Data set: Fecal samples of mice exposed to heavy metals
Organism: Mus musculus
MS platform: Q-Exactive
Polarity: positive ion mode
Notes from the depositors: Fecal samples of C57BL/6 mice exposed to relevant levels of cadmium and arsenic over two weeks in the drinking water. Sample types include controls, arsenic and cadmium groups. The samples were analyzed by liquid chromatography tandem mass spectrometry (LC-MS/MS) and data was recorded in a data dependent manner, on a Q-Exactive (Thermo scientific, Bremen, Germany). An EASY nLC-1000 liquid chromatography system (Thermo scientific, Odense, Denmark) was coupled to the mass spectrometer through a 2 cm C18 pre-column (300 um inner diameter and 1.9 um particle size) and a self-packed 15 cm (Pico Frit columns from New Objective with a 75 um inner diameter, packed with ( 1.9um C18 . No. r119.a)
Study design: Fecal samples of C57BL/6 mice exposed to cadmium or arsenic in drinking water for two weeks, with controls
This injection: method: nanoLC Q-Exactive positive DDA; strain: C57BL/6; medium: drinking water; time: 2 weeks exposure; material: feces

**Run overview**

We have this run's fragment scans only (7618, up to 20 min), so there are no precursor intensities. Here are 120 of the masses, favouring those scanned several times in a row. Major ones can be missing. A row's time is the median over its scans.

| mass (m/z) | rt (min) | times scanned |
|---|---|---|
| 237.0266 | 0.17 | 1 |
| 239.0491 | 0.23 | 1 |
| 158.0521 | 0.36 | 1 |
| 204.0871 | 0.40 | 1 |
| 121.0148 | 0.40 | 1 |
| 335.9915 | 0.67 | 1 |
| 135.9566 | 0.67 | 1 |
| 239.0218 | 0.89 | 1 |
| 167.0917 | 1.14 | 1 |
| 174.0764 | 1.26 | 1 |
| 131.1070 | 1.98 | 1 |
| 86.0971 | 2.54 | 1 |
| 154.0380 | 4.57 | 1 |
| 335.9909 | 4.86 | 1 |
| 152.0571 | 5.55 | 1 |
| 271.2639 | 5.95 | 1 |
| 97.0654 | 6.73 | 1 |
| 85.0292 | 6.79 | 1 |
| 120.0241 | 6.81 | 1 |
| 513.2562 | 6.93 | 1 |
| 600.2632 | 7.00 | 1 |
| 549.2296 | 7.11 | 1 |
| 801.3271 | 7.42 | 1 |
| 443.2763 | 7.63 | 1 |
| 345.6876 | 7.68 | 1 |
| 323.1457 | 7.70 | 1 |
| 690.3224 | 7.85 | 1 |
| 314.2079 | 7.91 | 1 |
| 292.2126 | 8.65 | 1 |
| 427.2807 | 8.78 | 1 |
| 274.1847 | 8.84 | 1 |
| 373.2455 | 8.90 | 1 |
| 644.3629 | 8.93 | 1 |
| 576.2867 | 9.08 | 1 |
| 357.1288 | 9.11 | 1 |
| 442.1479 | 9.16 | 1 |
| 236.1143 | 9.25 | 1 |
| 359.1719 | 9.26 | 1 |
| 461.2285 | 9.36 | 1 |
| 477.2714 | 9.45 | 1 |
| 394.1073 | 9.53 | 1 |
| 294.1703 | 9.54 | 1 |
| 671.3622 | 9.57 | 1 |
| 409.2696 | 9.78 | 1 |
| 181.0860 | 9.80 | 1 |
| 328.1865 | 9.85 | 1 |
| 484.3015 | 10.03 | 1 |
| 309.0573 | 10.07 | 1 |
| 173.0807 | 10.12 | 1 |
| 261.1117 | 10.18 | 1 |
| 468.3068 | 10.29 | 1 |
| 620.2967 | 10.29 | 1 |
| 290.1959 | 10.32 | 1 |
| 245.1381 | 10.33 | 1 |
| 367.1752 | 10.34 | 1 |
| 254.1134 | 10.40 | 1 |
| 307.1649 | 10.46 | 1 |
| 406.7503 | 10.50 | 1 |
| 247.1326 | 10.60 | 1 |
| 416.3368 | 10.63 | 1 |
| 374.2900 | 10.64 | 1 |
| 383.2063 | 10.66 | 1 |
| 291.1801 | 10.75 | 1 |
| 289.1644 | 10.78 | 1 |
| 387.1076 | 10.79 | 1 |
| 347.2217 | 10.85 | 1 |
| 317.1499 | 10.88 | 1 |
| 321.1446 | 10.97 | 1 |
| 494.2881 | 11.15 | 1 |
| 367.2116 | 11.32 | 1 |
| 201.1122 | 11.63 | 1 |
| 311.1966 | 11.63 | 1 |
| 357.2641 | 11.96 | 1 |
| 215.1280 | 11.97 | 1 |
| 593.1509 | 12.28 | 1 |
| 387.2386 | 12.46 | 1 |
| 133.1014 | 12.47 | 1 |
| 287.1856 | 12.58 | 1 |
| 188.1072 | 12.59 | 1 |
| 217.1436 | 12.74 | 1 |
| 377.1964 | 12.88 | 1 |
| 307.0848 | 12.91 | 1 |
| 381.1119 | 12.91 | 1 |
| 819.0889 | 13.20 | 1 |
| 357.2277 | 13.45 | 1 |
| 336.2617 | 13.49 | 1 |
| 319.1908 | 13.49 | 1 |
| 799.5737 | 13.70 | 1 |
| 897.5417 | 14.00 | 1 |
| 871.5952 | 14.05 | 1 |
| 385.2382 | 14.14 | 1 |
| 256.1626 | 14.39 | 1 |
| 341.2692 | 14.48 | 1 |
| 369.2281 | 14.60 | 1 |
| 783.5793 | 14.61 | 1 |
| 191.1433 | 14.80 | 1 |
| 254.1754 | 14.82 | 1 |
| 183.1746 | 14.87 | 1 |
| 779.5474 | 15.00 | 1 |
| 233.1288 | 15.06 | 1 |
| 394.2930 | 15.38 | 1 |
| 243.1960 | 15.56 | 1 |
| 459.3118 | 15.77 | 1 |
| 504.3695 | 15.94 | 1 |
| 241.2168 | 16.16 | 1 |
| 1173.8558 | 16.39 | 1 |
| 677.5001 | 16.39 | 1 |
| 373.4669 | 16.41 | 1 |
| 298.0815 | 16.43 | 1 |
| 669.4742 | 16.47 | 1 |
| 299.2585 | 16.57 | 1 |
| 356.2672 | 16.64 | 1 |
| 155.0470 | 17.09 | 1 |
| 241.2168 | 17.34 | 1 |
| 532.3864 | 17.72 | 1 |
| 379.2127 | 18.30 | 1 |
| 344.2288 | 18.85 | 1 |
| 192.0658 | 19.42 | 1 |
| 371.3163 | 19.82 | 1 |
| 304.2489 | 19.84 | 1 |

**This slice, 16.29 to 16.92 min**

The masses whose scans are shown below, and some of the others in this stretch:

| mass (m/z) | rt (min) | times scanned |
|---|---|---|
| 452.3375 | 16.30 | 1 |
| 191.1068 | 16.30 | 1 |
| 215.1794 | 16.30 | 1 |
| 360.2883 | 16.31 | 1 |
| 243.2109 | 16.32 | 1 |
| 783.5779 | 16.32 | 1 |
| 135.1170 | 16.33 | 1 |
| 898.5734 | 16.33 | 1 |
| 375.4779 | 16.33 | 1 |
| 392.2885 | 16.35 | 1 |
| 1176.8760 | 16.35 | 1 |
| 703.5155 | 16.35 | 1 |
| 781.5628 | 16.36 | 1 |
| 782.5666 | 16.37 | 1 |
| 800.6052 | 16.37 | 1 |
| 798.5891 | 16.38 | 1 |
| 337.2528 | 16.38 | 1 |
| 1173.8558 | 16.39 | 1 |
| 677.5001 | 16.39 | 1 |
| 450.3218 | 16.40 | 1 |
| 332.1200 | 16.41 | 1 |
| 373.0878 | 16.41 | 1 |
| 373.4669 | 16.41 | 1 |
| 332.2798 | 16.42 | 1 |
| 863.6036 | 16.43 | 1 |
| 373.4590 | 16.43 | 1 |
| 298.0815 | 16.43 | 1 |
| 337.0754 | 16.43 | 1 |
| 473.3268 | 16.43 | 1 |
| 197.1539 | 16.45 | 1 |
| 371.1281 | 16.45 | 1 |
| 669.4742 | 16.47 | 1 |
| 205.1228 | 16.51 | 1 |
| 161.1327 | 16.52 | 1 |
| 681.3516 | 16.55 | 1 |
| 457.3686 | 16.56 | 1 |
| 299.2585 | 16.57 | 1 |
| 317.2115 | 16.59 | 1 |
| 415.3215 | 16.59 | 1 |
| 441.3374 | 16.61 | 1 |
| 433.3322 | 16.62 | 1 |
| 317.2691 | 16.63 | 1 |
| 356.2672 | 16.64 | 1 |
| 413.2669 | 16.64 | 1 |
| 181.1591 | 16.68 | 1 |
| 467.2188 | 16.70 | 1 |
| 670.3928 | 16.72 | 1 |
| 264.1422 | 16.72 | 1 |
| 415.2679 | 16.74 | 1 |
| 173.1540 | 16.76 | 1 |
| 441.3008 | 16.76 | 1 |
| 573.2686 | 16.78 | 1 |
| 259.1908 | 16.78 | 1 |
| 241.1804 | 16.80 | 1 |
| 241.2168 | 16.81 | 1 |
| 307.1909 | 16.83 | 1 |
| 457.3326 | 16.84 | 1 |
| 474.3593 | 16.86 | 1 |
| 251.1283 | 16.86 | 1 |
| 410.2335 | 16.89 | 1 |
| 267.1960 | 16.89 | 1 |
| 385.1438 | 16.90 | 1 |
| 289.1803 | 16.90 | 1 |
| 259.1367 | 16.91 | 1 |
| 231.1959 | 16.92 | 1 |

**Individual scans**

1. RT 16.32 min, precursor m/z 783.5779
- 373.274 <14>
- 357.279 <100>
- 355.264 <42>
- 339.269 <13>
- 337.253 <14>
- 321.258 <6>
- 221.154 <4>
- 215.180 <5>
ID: [M+H]+ of C48H78O8; a weak lead is CC(CCC(=O)O)C1CCC2C3C(O)CC4CC(OC(=O)CCC(C)C5CCC6C7C(O)CC8CC(O)CCC8(C)C7CC(O)C56C)CCC4(C)C3CCC12C or something close to it.
Fragment ions:
- 215.180: C16H23+
- 221.154: C14H21O2+
- 321.258: C24H33+
- 337.253: C24H33O+
- 339.269: C24H35O+
- 355.264: C24H35O2+
- 357.279: C24H37O2+
- 373.274: C24H37O3+
Structure candidates for C48H78O8 [M+H]+, most likely first:
- CC(CCC(=O)O)C1CCC2C3C(O)CC4CC(OC(=O)CCC(C)C5CCC6C7C(O)CC8CC(O)CCC8(C)C7CC(O)C56C)CCC4(C)C3CCC12C: 38%
- CC(CCC(=O)OC1CCC2(C)C(C1)CC(O)C1C2CC(O)C2(C)C(C(C)CCC(=O)O)CCC12)C1CCC2C3CCC4CC(O)CCC4(C)C3CC(O)C12C: 10%
- CC(CCC(=O)OC1CCC2(C)C(C1)CC(O)C1C2CC(O)C2(C)C(C(C)CCC(=O)O)CCC12)C1CCC2C3C(O)CC4CC(O)CCC4(C)C3CCC12C: 7%
- something else: 45%

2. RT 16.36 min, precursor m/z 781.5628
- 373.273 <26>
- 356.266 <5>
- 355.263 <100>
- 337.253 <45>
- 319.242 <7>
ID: The ion is C48H77O8+.

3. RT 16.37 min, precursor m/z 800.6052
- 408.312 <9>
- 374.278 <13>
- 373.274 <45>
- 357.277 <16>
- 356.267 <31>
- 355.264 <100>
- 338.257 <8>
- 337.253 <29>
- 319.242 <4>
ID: Comes out with scan 1, and the two masses fit one molecule, C48H78O8, as [M+H]+ there and [M+NH4]+ here. So this ion is probably C48H82NO8+.
Fragment ions:
- 319.242: C24H31+
- 337.253: C24H33O+
- 355.264: C24H35O2+
- 373.274: C24H37O3+
- 408.312: C24H42NO4+

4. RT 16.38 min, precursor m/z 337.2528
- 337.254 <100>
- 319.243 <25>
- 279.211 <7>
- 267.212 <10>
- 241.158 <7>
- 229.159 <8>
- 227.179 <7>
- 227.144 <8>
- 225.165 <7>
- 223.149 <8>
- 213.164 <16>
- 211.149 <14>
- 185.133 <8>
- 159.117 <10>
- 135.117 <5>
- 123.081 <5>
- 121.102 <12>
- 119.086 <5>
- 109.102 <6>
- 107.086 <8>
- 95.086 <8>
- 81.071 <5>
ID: The ion is C24H33O+. Possibly formed in the source.
Fragment ions:
- 81.071: C6H9+
- 95.086: C7H11+
- 107.086: C8H11+
- 109.102: C8H13+
- 119.086: C9H11+
- 121.102: C9H13+
- 123.081: C8H11O+
- 135.117: C10H15+
- 159.117: C12H15+
- 185.133: C14H17+
- 211.149: C16H19+
- 213.164: C16H21+
- 223.149: C17H19+
- 225.165: C17H21+
- 227.144: C16H19O+
- 229.159: C16H21O+
- 267.212: C20H27+ (C4H6O lost)
- 319.243: C24H31+ (H2O lost)
- 337.254: precursor

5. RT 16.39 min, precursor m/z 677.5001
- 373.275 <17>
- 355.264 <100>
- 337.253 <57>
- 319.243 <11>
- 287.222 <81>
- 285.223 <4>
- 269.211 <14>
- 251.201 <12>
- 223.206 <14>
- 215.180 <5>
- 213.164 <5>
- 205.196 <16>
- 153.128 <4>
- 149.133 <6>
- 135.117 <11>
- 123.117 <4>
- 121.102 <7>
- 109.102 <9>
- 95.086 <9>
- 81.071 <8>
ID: Likely formula C40H68O8 ([M+H]+, ion C40H69O8+). Likely class: Steroids and steroid derivatives.
Fragment ions:
- 81.071: C6H9+
- 95.086: C7H11+
- 109.102: C8H13+
- 121.102: C9H13+
- 123.117: C9H15+
- 135.117: C10H15+
- 149.133: C11H17+
- 153.128: C10H17O+
- 205.196: C15H25+
- 213.164: C16H21+
- 215.180: C16H23+
- 223.206: C15H27O+
- 251.201: C16H27O2+
- 269.211: C16H29O3+
- 285.223: C20H29O+
- 287.222: C16H31O4+
- 319.243: C24H31+
- 337.253: C24H33O+
- 355.264: C24H35O2+
- 373.275: C24H37O3+

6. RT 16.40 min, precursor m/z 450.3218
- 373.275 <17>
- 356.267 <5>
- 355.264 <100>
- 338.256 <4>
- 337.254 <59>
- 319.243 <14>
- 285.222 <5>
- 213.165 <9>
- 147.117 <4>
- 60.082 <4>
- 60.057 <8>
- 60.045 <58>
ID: Best ion formula, uncertain: C26H44NO5+. Likely class: Steroids and steroid derivatives.
Fragment ions:
- 147.117: C11H15+
- 213.165: C16H21+
- 285.222: C20H29O+
- 319.243: C24H31+
- 337.254: C24H33O+
- 355.264: C24H35O2+
- 373.275: C24H37O3+ (C2H7NO2 lost)

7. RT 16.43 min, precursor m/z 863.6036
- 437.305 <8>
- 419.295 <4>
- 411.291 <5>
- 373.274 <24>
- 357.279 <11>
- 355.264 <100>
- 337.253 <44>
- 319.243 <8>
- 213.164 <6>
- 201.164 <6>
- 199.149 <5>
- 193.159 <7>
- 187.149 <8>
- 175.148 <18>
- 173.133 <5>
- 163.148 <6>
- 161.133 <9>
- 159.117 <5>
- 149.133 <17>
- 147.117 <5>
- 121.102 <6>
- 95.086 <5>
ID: By mass alone: 173.133 C13H17+, 163.148 C12H19+, 161.133 C12H17+, 159.117 C12H15+, 149.133 C11H17+, 121.102 C9H13+.

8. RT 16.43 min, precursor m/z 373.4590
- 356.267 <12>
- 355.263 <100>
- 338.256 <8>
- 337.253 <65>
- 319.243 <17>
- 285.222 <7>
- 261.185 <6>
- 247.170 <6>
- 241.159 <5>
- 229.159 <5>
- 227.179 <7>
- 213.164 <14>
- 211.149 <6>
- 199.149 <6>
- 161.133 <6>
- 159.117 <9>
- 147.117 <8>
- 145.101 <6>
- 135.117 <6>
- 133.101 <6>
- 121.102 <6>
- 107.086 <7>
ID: By mass alone: 161.133 C12H17+, 159.117 C12H15+, 147.117 C11H15+, 145.101 C11H13+, 135.117 C10H15+, 133.101 C10H13+, 121.102 C9H13+, 107.086 C8H11+.

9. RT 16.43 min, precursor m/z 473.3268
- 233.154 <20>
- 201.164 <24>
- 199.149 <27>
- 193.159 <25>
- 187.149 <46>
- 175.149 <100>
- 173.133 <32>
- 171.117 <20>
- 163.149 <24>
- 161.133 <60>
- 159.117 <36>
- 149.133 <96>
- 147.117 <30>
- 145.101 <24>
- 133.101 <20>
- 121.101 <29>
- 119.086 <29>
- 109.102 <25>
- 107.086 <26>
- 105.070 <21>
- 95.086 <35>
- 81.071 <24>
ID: Likely formula C29H44O5 ([M+H]+, ion C29H45O5+).
Fragment ions:
- 81.071: C6H9+
- 95.086: C7H11+
- 105.070: C8H9+
- 107.086: C8H11+
- 109.102: C8H13+
- 119.086: C9H11+
- 121.101: C9H13+
- 133.101: C10H13+
- 145.101: C11H13+
- 147.117: C11H15+
- 149.133: C11H17+
- 159.117: C12H15+
- 161.133: C12H17+
- 163.149: C12H19+
- 171.117: C13H15+
- 173.133: C13H17+
- 175.149: C13H19+
- 187.149: C14H19+
- 193.159: C13H21O+
- 199.149: C15H19+
- 201.164: C15H21+
- 233.154: C15H21O2+

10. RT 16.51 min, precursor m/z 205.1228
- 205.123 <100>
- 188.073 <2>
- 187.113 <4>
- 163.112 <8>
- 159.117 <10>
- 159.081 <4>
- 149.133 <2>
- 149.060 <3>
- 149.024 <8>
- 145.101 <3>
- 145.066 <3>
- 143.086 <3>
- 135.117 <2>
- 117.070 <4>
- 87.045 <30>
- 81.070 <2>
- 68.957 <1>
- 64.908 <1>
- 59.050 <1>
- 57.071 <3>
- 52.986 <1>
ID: The ion is C13H17O2+.
Fragment ions:
- 57.071: C4H9+
- 59.050: C3H7O+
- 81.070: C6H9+
- 87.045: C4H7O2+
- 117.070: C9H9+ (C4H8O2 lost)
- 135.117: C10H15+ (C3H2O2 lost)
- 143.086: C11H11+ (C2H6O2 lost)
- 145.066: C10H9O+ (C3H8O lost)
- 145.101: C11H13+ (C2H4O2 lost)
- 149.060: C9H9O2+ (C4H8 lost)
- 149.133: C11H17+ (C2O2 lost)
- 159.081: C11H11O+ (C2H6O lost)
- 159.117: C12H15+ (CH2O2 lost)
- 163.112: C11H15O+ (C2H2O lost)
- 187.113: C13H15O+ (H2O lost)
- 205.123: precursor

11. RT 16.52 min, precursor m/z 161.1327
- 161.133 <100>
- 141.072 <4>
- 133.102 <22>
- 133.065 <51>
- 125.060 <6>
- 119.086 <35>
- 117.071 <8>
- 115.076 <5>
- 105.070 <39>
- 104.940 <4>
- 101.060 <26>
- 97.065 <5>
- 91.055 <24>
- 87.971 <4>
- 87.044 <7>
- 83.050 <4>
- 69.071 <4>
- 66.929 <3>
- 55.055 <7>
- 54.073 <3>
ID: The ion is C12H17+.
Fragment ions:
- 55.055: C4H7+
- 69.071: C5H9+ (C7H8 lost)
- 91.055: C7H7+ (C5H10 lost)
- 105.070: C8H9+ (C4H8 lost)
- 117.071: C9H9+ (C3H8 lost)
- 119.086: C9H11+ (C3H6 lost)
- 133.102: C10H13+ (C2H4 lost)
- 161.133: precursor
Structure candidates for C12H18O [M+H-H2O]+, most likely first:
- Propofol, CC(C)c1cccc(C(C)C)c1O: 34%
- p-Hydroxydiisopropylbenzene, CC(C)c1ccc(C(C)(C)O)cc1: 4%
- something else: 62%

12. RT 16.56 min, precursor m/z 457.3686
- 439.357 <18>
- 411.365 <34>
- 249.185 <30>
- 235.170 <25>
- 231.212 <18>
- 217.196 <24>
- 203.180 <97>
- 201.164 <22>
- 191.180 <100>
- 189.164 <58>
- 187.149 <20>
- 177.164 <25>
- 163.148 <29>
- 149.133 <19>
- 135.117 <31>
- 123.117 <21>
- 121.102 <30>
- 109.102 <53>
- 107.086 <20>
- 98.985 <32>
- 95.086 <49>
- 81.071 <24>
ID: Likely formula C30H48O3 ([M+H]+, ion C30H49O3+).
Fragment ions:
- 81.071: C6H9+
- 95.086: C7H11+
- 107.086: C8H11+
- 109.102: C8H13+
- 121.102: C9H13+
- 123.117: C9H15+
- 135.117: C10H15+
- 149.133: C11H17+
- 163.148: C12H19+
- 177.164: C13H21+
- 187.149: C14H19+
- 189.164: C14H21+
- 191.180: C14H23+
- 201.164: C15H21+
- 203.180: C15H23+
- 217.196: C16H25+
- 231.212: C17H27+
- 235.170: C15H23O2+
- 249.185: C16H25O2+
- 411.365: C29H47O+ (CH2O2 lost)

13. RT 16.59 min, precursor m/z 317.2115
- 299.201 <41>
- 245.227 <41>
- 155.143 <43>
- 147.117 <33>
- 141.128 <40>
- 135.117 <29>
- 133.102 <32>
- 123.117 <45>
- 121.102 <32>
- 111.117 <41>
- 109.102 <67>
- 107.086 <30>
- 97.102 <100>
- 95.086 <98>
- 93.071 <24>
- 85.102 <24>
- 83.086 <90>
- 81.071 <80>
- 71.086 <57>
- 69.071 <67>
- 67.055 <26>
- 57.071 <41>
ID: Best ion formula, uncertain: C20H29O3+.
Fragment ions:
- 57.071: C4H9+
- 67.055: C5H7+
- 69.071: C5H9+
- 71.086: C5H11+
- 81.071: C6H9+
- 83.086: C6H11+
- 85.102: C6H13+
- 93.071: C7H9+
- 95.086: C7H11+
- 97.102: C7H13+
- 107.086: C8H11+
- 109.102: C8H13+
- 111.117: C8H15+
- 121.102: C9H13+
- 123.117: C9H15+
- 133.102: C10H13+
- 135.117: C10H15+
- 141.128: C9H17O+
- 147.117: C11H15+
- 155.143: C10H19O+
- 245.227: C18H29+ (C2O3 lost)
- 299.201: C20H27O2+ (H2O lost)

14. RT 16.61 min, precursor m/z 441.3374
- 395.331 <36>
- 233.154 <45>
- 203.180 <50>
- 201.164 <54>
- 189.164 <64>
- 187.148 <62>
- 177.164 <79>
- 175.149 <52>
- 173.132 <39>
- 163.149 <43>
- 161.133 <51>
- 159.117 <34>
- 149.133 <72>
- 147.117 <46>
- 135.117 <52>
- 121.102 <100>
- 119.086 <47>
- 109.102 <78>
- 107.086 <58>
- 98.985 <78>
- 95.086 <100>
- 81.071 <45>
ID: The ion is C29H45O3+.
Fragment ions:
- 81.071: C6H9+
- 95.086: C7H11+
- 107.086: C8H11+
- 109.102: C8H13+
- 119.086: C9H11+
- 121.102: C9H13+
- 135.117: C10H15+
- 147.117: C11H15+
- 149.133: C11H17+
- 159.117: C12H15+
- 161.133: C12H17+
- 163.149: C12H19+
- 173.132: C13H17+
- 175.149: C13H19+
- 177.164: C13H21+
- 187.148: C14H19+
- 189.164: C14H21+
- 201.164: C15H21+
- 203.180: C15H23+
- 233.154: C15H21O2+
- 395.331: C28H43O+ (CH2O2 lost)

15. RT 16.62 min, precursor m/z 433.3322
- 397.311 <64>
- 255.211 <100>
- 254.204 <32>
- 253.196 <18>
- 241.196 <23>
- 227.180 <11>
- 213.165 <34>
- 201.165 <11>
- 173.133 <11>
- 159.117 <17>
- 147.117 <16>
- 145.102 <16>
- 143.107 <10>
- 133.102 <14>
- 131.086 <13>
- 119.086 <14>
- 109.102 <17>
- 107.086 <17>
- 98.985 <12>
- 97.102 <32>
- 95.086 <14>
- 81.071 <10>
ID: The ion is C27H45O4+. Likely class: Steroids and steroid derivatives.
Fragment ions:
- 81.071: C6H9+
- 95.086: C7H11+
- 97.102: C7H13+
- 107.086: C8H11+
- 109.102: C8H13+
- 119.086: C9H11+
- 131.086: C10H11+
- 133.102: C10H13+
- 143.107: C8H15O2+
- 145.102: C11H13+
- 147.117: C11H15+
- 159.117: C12H15+
- 173.133: C13H17+
- 201.165: C15H21+
- 213.165: C16H21+
- 227.180: C17H23+
- 241.196: C18H25+
- 254.204: C19H26+•
- 255.211: C19H27+
- 397.311: C27H41O2+ (2 H2O lost)

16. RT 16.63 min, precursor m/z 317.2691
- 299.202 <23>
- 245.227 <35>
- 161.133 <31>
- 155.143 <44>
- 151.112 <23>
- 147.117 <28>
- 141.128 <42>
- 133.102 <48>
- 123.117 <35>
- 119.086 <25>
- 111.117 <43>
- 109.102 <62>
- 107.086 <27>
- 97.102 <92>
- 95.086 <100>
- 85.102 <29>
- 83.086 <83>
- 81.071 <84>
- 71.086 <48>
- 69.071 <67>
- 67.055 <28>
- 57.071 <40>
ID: The ion is C18H37O4+. Likely class: Fatty Acyls.
Fragment ions:
- 57.071: C4H9+
- 67.055: C5H7+
- 69.071: C5H9+
- 71.086: C5H11+
- 81.071: C6H9+
- 83.086: C6H11+
- 85.102: C6H13+
- 95.086: C7H11+
- 97.102: C7H13+
- 107.086: C8H11+
- 109.102: C8H13+
- 111.117: C8H15+
- 119.086: C9H11+
- 123.117: C9H15+
- 133.102: C10H13+
- 141.128: C9H17O+
- 147.117: C11H15+
- 151.112: C10H15O+
- 155.143: C10H19O+
- 161.133: C12H17+
- 245.227: C18H29+

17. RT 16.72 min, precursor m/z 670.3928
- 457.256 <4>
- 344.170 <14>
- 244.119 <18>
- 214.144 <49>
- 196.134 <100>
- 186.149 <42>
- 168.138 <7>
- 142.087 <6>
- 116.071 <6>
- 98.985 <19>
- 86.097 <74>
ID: Likely formula C33H55N3O11 ([M+H]+, ion C33H56N3O11+). Likely class: Peptidomimetics.
Fragment ions:
- 86.097: C5H12N+
- 116.071: C5H10NO2+
- 142.087: C7H12NO2+
- 168.138: C10H18NO+
- 186.149: C10H20NO2+
- 196.134: C11H18NO2+
- 214.144: C11H20NO3+
- 244.119: C11H18NO5+
- 457.256: C22H37N2O8+
Structure candidates for C33H55N3O11 [M+H]+, most likely first:
- CC(C)C1OC(=O)C(C(C)C)N(C)C(=O)C(C(C)C)OC(=O)C(C(C)C(=O)O)N(C)C(=O)C(C(C)C)OC(=O)C(C(C)C)N(C)C1=O (in silico): 18%
- something else: 82%

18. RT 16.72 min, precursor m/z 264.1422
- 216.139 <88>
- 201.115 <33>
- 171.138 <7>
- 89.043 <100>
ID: Best ion formula, uncertain: C15H22NOS+.
Fragment ions:
- 89.043: C4H9S+
- 201.115: C13H15NO+•
- 216.139: C14H18NO+ (CH4S lost)

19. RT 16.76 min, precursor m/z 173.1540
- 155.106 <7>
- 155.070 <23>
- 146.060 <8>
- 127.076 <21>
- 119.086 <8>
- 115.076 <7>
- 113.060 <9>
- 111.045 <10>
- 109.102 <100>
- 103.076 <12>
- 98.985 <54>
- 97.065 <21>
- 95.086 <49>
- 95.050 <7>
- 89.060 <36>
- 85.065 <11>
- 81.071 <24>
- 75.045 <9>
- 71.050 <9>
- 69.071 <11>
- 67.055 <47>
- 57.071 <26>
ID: Likely formula C10H20O2 ([M+H]+, ion C10H21O2+).
Fragment ions:
- 57.071: C4H9+
- 67.055: C5H7+
- 69.071: C5H9+
- 71.050: C4H7O+
- 75.045: C3H7O2+ (C7H14 lost)
- 81.071: C6H9+
- 85.065: C5H9O+ (C5H12O lost)
- 95.086: C7H11+
- 103.076: C5H11O2+ (C5H10 lost)
- 109.102: C8H13+
- 115.076: C6H11O2+ (C4H10 lost)

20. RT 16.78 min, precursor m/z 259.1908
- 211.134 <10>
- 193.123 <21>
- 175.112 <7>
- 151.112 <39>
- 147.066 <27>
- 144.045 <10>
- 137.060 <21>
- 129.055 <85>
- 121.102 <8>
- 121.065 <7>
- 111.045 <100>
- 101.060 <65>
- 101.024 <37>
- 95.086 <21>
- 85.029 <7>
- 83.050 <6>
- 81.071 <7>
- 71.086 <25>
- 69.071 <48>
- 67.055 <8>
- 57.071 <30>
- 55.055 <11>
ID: Likely formula C14H26O4 ([M+H]+, ion C14H27O4+).
Fragment ions:
- 55.055: C4H7+
- 57.071: C4H9+
- 67.055: C5H7+
- 69.071: C5H9+
- 71.086: C5H11+
- 81.071: C6H9+
- 83.050: C5H7O+
- 85.029: C4H5O2+
- 95.086: C7H11+
- 101.024: C4H5O3+
- 101.060: C5H9O2+
- 111.045: C6H7O2+
- 121.065: C8H9O+
- 121.102: C9H13+
- 129.055: C6H9O3+
- 137.060: C8H9O2+
- 147.066: C6H11O4+
- 175.112: C12H15O+
- 193.123: C12H17O2+
- 211.134: C12H19O3+

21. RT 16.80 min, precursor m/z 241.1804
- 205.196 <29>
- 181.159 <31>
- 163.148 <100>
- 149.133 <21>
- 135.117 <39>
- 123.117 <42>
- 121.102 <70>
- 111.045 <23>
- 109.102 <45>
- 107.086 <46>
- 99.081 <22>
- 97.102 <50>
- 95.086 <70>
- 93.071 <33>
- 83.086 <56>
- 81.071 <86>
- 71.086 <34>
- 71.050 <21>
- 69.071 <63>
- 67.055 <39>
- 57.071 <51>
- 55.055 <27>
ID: The ion is C14H25O3+.
Fragment ions:
- 55.055: C4H7+
- 57.071: C4H9+
- 67.055: C5H7+
- 69.071: C5H9+
- 71.050: C4H7O+
- 71.086: C5H11+
- 81.071: C6H9+
- 83.086: C6H11+
- 93.071: C7H9+
- 95.086: C7H11+
- 97.102: C7H13+
- 99.081: C6H11O+
- 107.086: C8H11+
- 109.102: C8H13+
- 111.045: C6H7O2+
- 121.102: C9H13+
- 123.117: C9H15+
- 135.117: C10H15+
- 149.133: C11H17+ (C3H8O3 lost)
- 163.148: C12H19+ (C2H6O3 lost)
- 181.159: C12H21O+ (C2H4O2 lost)

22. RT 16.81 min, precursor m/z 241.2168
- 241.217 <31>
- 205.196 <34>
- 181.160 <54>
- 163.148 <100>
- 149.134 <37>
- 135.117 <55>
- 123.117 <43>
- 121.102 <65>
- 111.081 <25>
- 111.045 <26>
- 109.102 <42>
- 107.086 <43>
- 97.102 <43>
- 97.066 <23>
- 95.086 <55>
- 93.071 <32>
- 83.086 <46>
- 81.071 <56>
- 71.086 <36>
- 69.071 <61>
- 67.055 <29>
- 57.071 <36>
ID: Likely formula C15H28O2 ([M+H]+, ion C15H29O2+). Likely class: Fatty Acyls.
Fragment ions:
- 57.071: C4H9+
- 67.055: C5H7+
- 69.071: C5H9+
- 71.086: C5H11+
- 81.071: C6H9+
- 83.086: C6H11+
- 93.071: C7H9+
- 95.086: C7H11+
- 97.066: C6H9O+
- 97.102: C7H13+
- 107.086: C8H11+
- 109.102: C8H13+
- 111.081: C7H11O+
- 121.102: C9H13+
- 123.117: C9H15+
- 163.148: C12H19+
- 181.160: C12H21O+ (C3H8O lost)
- 205.196: C15H25+ (2 H2O lost)
- 241.217: precursor

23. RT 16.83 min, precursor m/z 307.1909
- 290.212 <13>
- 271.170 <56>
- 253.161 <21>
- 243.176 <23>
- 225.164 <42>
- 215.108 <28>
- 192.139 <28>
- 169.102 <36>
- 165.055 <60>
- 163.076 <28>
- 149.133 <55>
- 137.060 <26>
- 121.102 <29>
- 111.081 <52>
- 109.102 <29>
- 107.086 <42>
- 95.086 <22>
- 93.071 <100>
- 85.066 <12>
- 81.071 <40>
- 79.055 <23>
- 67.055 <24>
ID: The ion is C18H27O4+.
Fragment ions:
- 67.055: C5H7+
- 79.055: C6H7+
- 81.071: C6H9+
- 85.066: C5H9O+
- 93.071: C7H9+
- 95.086: C7H11+
- 107.086: C8H11+
- 109.102: C8H13+
- 111.081: C7H11O+
- 121.102: C9H13+
- 137.060: C8H9O2+
- 149.133: C11H17+
- 163.076: C10H11O2+
- 165.055: C9H9O3+
- 225.164: C17H21+
- 243.176: C17H23O+ (CH2O2 + H2O lost)
- 253.161: C18H21O+ (3 H2O lost)
- 271.170: C18H23O2+ (2 H2O lost)

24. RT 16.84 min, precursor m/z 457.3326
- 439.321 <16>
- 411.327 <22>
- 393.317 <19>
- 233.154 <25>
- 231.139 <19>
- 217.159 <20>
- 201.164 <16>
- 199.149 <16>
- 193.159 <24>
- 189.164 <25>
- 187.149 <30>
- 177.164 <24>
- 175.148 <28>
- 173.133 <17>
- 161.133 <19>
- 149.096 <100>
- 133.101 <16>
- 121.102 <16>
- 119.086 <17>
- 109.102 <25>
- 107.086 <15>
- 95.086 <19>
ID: Level 3: related to the [M+H]+ ion of Betulonic acid, C=C(C)C1CCC2(C(=O)O)CCC3(C)C(CCC4C5(C)CCC(=O)C(C)(C)C5CCC43C)C12, with +O -CH2 (+1.9793 Da). So [M+H]+ of C29H44O4. Treat the relationship as a lead only.
Fragment ions:
- 95.086: C7H11+
- 107.086: C8H11+
- 109.102: C8H13+
- 119.086: C9H11+
- 121.102: C9H13+
- 133.101: C10H13+
- 149.096: C10H13O+
- 161.133: C12H17+
- 173.133: C13H17+
- 175.148: C13H19+
- 177.164: C13H21+
- 187.149: C14H19+
- 189.164: C14H21+
- 193.159: C13H21O+
- 199.149: C15H19+
- 201.164: C15H21+
- 217.159: C15H21O+
- 233.154: C15H21O2+
- 393.317: C28H41O+ (CH2O2 + H2O lost)
- 411.327: C28H43O2+ (CH2O2 lost)
- 439.321: C29H43O3+ (H2O lost)

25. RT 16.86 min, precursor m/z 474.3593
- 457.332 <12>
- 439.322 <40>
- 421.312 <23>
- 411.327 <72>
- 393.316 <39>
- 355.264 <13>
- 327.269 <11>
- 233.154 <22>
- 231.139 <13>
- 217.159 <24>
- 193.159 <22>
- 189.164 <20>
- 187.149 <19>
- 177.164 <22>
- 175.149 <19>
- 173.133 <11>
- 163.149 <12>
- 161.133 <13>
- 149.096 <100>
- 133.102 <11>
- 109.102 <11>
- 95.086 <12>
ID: The ion is C29H48NO4+.
Fragment ions:
- 95.086: C7H11+
- 109.102: C8H13+
- 133.102: C10H13+
- 149.096: C10H13O+
- 161.133: C12H17+
- 163.149: C12H19+
- 173.133: C13H17+
- 175.149: C13H19+
- 177.164: C13H21+
- 187.149: C14H19+
- 189.164: C14H21+
- 193.159: C13H21O+
- 217.159: C15H21O+
- 231.139: C15H19O2+
- 233.154: C15H21O2+
- 327.269: C23H35O+
- 355.264: C24H35O2+
- 393.316: C28H41O+
- 411.327: C28H43O2+ (CH5NO2 lost)
- 421.312: C29H41O2+ (2 H2O + NH3 lost)
- 439.322: C29H43O3+ (H2O + NH3 lost)
- 457.332: C29H45O4+ (NH3 lost)

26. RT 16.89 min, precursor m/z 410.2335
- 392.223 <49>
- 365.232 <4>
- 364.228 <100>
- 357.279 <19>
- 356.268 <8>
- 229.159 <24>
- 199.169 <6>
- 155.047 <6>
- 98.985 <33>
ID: Likely formula C25H31NO4 ([M+H]+, ion C25H32NO4+).
Fragment ions:
- 199.169: C12H23O2+
- 229.159: C16H21O+
- 364.228: C24H30NO2+ (CH2O2 lost)
- 392.223: C25H30NO3+ (H2O lost)

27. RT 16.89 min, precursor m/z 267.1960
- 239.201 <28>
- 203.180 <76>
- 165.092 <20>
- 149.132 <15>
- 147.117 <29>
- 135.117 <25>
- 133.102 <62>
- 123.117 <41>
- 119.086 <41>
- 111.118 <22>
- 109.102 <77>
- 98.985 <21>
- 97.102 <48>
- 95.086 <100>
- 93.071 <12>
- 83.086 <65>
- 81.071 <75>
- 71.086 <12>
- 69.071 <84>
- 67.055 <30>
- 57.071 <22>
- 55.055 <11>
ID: The ion is C16H27O3+.
Fragment ions:
- 55.055: C4H7+
- 57.071: C4H9+
- 67.055: C5H7+
- 69.071: C5H9+
- 71.086: C5H11+
- 81.071: C6H9+
- 83.086: C6H11+
- 93.071: C7H9+
- 95.086: C7H11+
- 97.102: C7H13+
- 109.102: C8H13+
- 111.118: C8H15+
- 119.086: C9H11+
- 123.117: C9H15+
- 133.102: C10H13+
- 135.117: C10H15+
- 147.117: C11H15+
- 165.092: C10H13O2+
- 203.180: C15H23+ (CH2O2 + H2O lost)
- 239.201: C15H27O2+ (CO lost)

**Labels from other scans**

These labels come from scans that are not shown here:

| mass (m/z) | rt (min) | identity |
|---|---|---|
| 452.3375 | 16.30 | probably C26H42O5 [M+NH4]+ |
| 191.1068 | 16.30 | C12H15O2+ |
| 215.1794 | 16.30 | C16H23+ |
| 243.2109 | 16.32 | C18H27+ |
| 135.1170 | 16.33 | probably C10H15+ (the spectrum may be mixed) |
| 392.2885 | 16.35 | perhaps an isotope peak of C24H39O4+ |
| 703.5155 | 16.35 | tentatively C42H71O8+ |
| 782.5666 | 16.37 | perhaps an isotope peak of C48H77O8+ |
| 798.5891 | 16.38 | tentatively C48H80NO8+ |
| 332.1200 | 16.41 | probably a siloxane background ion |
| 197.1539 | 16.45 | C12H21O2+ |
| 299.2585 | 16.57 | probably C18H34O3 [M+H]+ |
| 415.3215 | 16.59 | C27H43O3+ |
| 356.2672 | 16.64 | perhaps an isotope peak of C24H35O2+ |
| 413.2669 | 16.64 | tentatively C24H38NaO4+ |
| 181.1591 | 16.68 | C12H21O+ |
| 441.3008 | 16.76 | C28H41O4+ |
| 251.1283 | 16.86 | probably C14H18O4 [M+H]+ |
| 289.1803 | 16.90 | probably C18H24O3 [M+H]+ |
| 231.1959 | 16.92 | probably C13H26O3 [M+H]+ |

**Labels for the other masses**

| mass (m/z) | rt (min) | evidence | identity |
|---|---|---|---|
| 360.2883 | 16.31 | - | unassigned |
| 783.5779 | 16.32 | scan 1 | tentatively CC(CCC(=O)O)C1CCC2C3C(O)CC4CC(OC(=O)CCC(C)C5CCC6C7C(O)CC8CC(O)CCC8(C)C7CC(O)C56C)CCC4(C)C3CCC12C or an isomer, C48H78O8 [M+H]+ |
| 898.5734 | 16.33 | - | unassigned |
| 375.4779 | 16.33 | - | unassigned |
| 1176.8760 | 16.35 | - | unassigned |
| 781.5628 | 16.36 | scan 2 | probably C48H77O8+ |
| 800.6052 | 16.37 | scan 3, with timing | probably [M+NH4]+ of the molecule that gives 783.5779 (C48H78O8) |
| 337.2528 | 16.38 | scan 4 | C24H33O+ |
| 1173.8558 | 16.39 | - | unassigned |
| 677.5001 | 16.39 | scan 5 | probably C40H68O8 [M+H]+ |
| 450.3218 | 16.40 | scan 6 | tentatively C26H44NO5+ |
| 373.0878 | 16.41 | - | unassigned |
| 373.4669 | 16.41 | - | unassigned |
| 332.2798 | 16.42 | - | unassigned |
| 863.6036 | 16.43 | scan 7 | unassigned |
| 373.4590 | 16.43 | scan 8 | unassigned |
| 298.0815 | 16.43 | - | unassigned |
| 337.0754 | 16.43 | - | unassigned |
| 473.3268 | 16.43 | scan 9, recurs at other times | probably C29H44O5 [M+H]+ (perhaps background, or a peak's tail) |
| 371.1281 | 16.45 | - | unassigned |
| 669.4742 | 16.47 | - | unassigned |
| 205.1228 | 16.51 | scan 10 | C13H17O2+ |
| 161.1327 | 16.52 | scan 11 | C12H17+ |
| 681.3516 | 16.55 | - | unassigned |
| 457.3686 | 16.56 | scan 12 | probably C30H48O3 [M+H]+ |
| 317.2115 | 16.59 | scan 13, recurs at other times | tentatively C20H29O3+ (perhaps background, or a peak's tail) |
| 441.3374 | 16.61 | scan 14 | C29H45O3+ |
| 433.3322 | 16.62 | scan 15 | C27H45O4+ |
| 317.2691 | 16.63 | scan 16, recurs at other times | C18H37O4+ (perhaps background, or a peak's tail) |
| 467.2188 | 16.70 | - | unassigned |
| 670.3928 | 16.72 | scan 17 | probably C33H55N3O11 [M+H]+ |
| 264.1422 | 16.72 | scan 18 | tentatively C15H22NOS+ |
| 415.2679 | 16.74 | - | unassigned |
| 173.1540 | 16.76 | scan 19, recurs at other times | probably C10H20O2 [M+H]+ (perhaps background, or a peak's tail) |
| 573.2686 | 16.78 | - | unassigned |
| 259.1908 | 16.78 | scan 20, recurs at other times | probably C14H26O4 [M+H]+ (perhaps background, or a peak's tail) |
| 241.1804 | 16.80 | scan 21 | C14H25O3+ |
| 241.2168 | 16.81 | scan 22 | probably C15H28O2 [M+H]+ |
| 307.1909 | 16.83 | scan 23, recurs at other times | C18H27O4+ (perhaps background, or a peak's tail) |
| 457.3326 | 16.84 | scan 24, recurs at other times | probably C29H44O4 [M+H]+ (perhaps background, or a peak's tail) |
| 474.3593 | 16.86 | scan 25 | C29H48NO4+ |
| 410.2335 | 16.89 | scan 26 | probably C25H31NO4 [M+H]+ |
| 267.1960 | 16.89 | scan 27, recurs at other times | C16H27O3+ (perhaps background, or a peak's tail) |
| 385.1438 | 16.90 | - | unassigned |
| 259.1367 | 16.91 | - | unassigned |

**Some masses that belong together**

- At 16.32 min, 2 masses probably come from one molecule, tentatively CC(CCC(=O)O)C1CCC2C3C(O)CC4CC(OC(=O)CCC(C)C5CCC6C7C(O)CC8CC(O)CCC8(C)C7CC(O)C56C)CCC4(C)C3CCC12C or an isomer (C48H78O8): 783.5779 [M+H]+ and 800.6052 [M+NH4]+.